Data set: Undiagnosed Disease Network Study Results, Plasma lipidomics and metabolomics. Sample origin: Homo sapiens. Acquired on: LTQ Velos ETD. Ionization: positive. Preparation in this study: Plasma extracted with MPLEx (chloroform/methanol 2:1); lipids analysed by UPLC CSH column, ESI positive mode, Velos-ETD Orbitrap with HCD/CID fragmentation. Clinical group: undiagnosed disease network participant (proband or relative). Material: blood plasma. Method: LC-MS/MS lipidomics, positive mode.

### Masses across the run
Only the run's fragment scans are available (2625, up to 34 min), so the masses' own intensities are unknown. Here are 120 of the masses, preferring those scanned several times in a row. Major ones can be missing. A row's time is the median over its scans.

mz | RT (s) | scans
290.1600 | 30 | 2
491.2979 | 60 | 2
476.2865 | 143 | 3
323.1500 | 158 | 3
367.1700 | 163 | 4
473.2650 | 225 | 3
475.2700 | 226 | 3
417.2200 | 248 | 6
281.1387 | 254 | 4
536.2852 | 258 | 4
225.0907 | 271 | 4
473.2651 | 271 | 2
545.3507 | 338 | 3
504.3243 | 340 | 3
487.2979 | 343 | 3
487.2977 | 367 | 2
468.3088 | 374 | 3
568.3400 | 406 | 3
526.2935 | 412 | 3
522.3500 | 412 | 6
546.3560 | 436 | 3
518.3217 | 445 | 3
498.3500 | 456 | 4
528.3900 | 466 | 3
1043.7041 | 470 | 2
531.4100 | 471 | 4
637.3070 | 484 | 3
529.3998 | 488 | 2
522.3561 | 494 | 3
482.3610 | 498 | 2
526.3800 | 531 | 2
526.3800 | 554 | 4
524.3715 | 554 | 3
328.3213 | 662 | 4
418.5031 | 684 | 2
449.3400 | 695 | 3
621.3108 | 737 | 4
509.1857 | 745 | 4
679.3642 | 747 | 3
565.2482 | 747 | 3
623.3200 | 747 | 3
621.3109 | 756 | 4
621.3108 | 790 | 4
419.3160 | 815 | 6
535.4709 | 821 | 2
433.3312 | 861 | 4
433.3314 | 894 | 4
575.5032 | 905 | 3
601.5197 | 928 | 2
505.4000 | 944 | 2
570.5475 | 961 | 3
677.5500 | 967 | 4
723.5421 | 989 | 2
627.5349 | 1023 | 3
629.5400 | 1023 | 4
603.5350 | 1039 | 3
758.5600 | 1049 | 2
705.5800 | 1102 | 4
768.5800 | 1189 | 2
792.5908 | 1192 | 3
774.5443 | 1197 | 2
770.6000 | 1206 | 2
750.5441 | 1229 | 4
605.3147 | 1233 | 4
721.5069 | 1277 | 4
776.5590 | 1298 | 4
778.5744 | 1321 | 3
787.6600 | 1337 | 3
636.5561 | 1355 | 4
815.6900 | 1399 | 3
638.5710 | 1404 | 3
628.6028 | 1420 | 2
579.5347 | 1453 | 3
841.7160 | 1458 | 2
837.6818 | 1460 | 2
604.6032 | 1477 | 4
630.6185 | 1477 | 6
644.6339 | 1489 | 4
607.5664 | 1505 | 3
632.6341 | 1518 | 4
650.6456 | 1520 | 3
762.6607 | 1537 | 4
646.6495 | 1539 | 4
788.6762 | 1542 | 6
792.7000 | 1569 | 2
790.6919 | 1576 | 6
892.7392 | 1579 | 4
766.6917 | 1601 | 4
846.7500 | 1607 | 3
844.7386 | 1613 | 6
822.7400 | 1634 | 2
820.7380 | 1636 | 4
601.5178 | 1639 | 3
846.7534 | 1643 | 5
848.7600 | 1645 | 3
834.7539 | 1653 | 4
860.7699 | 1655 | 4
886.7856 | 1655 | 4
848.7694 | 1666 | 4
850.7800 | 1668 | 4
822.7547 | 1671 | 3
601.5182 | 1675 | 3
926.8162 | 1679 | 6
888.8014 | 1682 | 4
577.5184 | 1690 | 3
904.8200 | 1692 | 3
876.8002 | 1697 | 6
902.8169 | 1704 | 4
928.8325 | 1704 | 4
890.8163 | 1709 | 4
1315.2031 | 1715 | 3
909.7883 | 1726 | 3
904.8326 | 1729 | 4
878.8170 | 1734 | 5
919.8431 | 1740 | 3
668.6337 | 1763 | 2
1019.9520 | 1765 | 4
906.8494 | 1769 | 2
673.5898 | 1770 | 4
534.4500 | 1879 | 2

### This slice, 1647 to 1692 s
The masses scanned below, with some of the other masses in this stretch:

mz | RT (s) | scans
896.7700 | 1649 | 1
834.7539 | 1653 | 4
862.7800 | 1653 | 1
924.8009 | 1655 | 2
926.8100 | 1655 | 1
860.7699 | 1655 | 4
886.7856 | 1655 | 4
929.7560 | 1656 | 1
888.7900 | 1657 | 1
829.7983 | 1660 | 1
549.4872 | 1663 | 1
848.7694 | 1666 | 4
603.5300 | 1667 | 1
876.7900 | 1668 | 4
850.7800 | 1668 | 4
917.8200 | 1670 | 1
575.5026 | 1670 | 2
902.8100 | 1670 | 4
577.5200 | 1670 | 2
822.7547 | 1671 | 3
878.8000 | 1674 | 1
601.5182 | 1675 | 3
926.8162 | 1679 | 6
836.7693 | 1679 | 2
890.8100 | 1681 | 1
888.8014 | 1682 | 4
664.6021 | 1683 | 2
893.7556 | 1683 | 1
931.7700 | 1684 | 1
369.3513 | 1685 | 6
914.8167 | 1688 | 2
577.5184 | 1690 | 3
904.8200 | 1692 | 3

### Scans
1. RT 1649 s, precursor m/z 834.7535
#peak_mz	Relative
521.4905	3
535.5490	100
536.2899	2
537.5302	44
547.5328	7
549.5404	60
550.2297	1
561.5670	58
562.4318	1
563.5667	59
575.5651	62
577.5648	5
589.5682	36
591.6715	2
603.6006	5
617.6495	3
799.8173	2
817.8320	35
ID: The ion is C52H100NO6+. This scan alone may not settle the call.

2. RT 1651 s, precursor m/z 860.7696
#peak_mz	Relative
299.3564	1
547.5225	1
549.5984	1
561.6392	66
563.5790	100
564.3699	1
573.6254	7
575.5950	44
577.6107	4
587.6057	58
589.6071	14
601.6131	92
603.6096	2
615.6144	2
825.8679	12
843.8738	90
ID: Best ion formula, uncertain: C54H102NO6+.

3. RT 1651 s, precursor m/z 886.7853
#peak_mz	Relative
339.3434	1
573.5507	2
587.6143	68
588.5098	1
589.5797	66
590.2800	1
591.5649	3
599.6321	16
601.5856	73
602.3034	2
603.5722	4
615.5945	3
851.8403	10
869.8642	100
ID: The ion is C56H104NO6+. This scan alone may not settle the call. Much of the strong signal is not assigned to this ion.

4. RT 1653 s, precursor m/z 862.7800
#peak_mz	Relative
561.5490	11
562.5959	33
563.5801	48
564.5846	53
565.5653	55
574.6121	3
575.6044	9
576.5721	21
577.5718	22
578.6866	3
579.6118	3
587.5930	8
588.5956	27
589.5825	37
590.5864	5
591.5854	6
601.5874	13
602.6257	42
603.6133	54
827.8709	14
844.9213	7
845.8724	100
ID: Best ion formula, uncertain: C54H102NO6+. What was isolated is the M+2 isotope of that ion.

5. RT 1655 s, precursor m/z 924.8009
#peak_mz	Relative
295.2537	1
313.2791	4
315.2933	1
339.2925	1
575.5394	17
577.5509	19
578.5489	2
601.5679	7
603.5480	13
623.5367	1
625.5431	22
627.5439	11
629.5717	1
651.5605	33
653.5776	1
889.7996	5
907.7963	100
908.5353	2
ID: Best ion formula, uncertain: C59H106NO6+.
Fragment ions: 575.5394 C38H71O3+; 603.5480 C43H71O+; 651.5605 C43H73NO3+•; 907.7963 C59H105NO5+•

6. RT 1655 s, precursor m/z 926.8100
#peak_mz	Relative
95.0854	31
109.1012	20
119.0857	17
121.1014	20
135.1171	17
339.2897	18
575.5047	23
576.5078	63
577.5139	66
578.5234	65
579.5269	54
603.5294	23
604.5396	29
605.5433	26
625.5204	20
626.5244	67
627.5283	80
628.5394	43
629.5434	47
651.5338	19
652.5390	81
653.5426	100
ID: The ion is C59H106NO6+. What was isolated is the M+2 isotope of that ion.

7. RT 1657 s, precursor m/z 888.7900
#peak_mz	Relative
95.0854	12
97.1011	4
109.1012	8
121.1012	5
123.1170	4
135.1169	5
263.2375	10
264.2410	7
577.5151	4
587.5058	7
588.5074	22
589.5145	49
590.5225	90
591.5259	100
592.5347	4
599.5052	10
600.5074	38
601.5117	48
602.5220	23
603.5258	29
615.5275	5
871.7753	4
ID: Best ion formula, uncertain: C56H104NO6+. What was isolated is the M+2 isotope of that ion.

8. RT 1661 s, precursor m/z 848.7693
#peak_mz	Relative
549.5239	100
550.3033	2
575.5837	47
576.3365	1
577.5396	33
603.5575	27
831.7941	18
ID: Ion C53H102NO6+, likely [M+NH4]+ of C53H98O6; structure open. This scan alone may not settle the call.
Fragment ions: 549.5239 C36H69O3+; 603.5575 C36H75O6+

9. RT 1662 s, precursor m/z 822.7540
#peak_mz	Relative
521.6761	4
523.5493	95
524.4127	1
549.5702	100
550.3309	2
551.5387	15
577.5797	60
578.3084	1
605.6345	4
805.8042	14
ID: The ion is C51H100NO6+. This scan alone may not settle the call.

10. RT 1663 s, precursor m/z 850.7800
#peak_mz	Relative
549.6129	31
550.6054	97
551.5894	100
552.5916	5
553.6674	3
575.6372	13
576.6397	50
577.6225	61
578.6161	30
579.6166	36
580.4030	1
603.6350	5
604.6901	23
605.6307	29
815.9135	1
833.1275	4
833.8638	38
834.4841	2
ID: Best ion formula, uncertain: C53H102NO6+. What was isolated is the M+2 isotope of that ion.

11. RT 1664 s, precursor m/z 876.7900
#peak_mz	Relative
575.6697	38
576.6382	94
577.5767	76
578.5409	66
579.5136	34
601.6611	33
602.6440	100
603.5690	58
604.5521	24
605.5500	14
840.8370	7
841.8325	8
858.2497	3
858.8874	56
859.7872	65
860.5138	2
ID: Best ion formula, uncertain: C55H104NO6+. What was isolated is the M+2 isotope of that ion.

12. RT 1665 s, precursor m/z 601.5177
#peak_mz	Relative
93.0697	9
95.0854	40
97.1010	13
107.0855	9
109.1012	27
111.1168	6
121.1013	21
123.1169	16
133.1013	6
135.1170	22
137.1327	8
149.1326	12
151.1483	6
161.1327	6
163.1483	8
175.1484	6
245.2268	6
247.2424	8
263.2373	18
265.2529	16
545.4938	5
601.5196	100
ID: Ion C39H69O4+, likely [M+H-H2O]+ of C39H70O5; structure open.
Fragment ions: 93.0697 C7H9+; 95.0854 C7H11+; 97.1010 C7H13+; 107.0855 C8H11+; 109.1012 C8H13+; 111.1168 C8H15+; 121.1013 C9H13+; 123.1169 C9H15+; 133.1013 C10H13+; 135.1170 C10H15+; 137.1327 C10H17+; 149.1326 C11H17+; 151.1483 C11H19+; 161.1327 C12H17+; 163.1483 C12H19+; 175.1484 C13H19+; 245.2268 C18H29+; 247.2424 C18H31+; 263.2373 C18H31O+; 265.2529 C18H33O+; 545.4938 C36H65O3+ (C3H4O lost); 601.5196 C39H69O4+ precursor

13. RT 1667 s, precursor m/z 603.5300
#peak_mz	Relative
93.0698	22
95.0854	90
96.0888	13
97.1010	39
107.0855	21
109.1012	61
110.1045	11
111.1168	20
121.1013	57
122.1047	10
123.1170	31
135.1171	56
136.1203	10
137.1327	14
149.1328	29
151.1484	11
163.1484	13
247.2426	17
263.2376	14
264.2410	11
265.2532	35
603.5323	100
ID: Formula candidates: C34H71N2O6+, score 0.71. Assuming C34H71N2O6+: assigned ions: 265.2532 C18H33O+, 263.2376 C18H31O+, 247.2426 C18H31+, 163.1484 C12H19+, 151.1484 C11H19+, 149.1328 C11H17+, 137.1327 C10H17+, 135.1171 C10H15+, 123.1170 C9H15+, 121.1013 C9H13+, 111.1168 C8H15+, 109.1012 C8H13+, 107.0855 C8H11+, 97.1010 C7H13+, 95.0854 C7H11+, 93.0698 C7H9+.

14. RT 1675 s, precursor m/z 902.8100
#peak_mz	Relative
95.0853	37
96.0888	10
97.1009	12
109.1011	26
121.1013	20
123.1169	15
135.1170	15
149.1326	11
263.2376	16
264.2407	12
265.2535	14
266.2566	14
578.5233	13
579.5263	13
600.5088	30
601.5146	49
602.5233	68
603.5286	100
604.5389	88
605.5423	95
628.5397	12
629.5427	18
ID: The ion is C57H106NO6+. What was isolated is the M+2 isotope of that ion.

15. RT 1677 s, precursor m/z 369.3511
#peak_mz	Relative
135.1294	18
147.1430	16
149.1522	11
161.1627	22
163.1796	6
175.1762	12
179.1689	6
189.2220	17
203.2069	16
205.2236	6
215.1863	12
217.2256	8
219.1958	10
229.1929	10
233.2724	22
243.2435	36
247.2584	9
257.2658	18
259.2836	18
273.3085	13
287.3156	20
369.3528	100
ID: The ion is C27H45+. This scan alone may not settle the call. Much of the strong signal is not assigned to this ion.

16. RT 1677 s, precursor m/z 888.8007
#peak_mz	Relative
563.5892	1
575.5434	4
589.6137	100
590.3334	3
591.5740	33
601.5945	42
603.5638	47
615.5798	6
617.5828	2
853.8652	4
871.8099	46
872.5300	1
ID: Best ion formula, uncertain: C56H106NO6+. This scan alone may not settle the call.
Fragment ions: 591.5740 C39H75O3+; 601.5945 C41H77O2+

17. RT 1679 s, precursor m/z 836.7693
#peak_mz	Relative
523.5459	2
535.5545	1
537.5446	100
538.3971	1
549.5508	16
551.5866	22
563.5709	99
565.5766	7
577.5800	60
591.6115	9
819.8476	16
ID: Best ion formula, uncertain: C52H102NO6+. This scan alone may not settle the call.

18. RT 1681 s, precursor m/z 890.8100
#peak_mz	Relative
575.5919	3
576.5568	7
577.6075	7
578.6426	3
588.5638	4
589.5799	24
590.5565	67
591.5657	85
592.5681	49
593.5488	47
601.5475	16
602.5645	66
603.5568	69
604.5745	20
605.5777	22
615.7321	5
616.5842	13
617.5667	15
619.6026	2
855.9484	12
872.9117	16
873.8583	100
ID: Best ion formula, uncertain: C56H106NO6+. What was isolated is the M+2 isotope of that ion.

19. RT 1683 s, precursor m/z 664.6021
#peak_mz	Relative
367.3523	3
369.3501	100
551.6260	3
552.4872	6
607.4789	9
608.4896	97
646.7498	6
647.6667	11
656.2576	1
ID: Lipid: CE 18:3 (C45H74O2, [M+NH4]+). Double-bond position and branching are not determined.

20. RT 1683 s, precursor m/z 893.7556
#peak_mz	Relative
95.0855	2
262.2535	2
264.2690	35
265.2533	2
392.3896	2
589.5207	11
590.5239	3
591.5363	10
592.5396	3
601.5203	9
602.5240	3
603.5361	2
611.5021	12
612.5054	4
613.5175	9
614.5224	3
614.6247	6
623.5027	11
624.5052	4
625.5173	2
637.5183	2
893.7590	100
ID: The ion is C56H102NaO6+. Class: Glycerolipids.
Fragment ions: 95.0855 C7H11+; 265.2533 C18H33O+; 589.5207 C38H69O4+; 591.5363 C38H71O4+; 601.5203 C39H69O4+; 603.5361 C39H71O4+; 623.5027 C39H68NaO4+; 637.5183 C40H70NaO4+; 893.7590 C56H102NaO6+ precursor

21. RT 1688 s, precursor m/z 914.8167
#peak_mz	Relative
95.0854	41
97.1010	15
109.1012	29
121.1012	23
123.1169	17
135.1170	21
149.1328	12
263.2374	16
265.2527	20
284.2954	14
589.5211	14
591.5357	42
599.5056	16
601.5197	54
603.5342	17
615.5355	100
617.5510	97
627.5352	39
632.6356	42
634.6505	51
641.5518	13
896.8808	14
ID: The ion is C58H108NO6+. Class: Glycerolipids.
Fragment ions: 95.0854 C7H11+; 97.1010 C7H13+; 109.1012 C8H13+; 121.1012 C9H13+; 123.1169 C9H15+; 135.1170 C10H15+; 149.1328 C11H17+; 263.2374 C18H31O+; 265.2527 C18H33O+; 284.2954 C18H38NO+; 589.5211 C38H69O4+; 591.5357 C38H71O4+; 599.5056 C39H67O4+; 601.5197 C39H69O4+; 603.5342 C39H71O4+; 615.5355 C40H71O4+; 617.5510 C40H73O4+; 627.5352 C41H71O4+; 632.6356 C42H82NO2+; 634.6505 C42H84NO2+; 641.5518 C42H73O4+

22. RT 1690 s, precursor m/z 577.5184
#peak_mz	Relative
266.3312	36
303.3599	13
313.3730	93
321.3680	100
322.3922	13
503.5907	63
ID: The ion is C37H69O4+. This scan alone may not settle the call.

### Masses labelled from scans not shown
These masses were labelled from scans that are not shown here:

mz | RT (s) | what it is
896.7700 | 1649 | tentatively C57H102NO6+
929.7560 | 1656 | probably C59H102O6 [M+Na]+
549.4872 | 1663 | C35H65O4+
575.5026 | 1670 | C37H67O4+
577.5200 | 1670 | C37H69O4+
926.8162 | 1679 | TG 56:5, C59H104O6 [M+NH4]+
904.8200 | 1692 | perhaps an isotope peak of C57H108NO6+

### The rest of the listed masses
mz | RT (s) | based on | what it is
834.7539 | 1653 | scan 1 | probably C52H100NO6+
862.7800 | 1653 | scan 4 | perhaps an isotope peak of C54H102NO6+
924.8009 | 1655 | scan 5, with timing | probably [M+NH4]+ of the molecule that gives 929.7560 (C59H102O6)
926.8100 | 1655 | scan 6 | perhaps an isotope peak of C59H106NO6+
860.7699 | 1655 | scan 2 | tentatively C54H102NO6+
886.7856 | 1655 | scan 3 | probably C56H104NO6+ (the spectrum may be mixed)
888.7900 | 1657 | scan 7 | perhaps an isotope peak of C56H104NO6+
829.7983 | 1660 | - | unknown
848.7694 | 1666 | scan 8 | probably C53H98O6 [M+NH4]+
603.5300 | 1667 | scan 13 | unknown
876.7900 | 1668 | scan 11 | perhaps an isotope peak of C55H104NO6+
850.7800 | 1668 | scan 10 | perhaps an isotope peak of C53H102NO6+
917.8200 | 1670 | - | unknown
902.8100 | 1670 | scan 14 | perhaps an isotope peak of C57H106NO6+
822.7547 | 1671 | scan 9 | probably C51H100NO6+
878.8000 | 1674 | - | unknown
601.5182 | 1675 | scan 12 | probably C39H70O5 [M+H-H2O]+
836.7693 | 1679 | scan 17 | tentatively C52H102NO6+
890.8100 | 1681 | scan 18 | perhaps an isotope peak of C56H106NO6+
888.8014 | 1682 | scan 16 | tentatively C56H106NO6+
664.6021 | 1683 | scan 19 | CE 18:3, C45H74O2 [M+NH4]+
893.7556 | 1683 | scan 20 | C56H102NaO6+
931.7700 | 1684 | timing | probably [M+Na]+ of the molecule that gives 926.8162 (TG 56:5)
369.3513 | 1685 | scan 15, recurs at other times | probably C27H45+ (the spectrum may be mixed) (perhaps background, or a peak's tail)
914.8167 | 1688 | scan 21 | C58H108NO6+
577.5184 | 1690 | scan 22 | probably C37H69O4+

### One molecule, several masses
- At 1656 s, 2 masses probably come from one molecule, C59H102O6: 929.7560 [M+Na]+ and 924.8009 [M+NH4]+.
- At 1679 s, 2 masses probably come from one molecule, TG 56:5 (C59H104O6): 926.8162 [M+NH4]+ and 931.7700 [M+Na]+.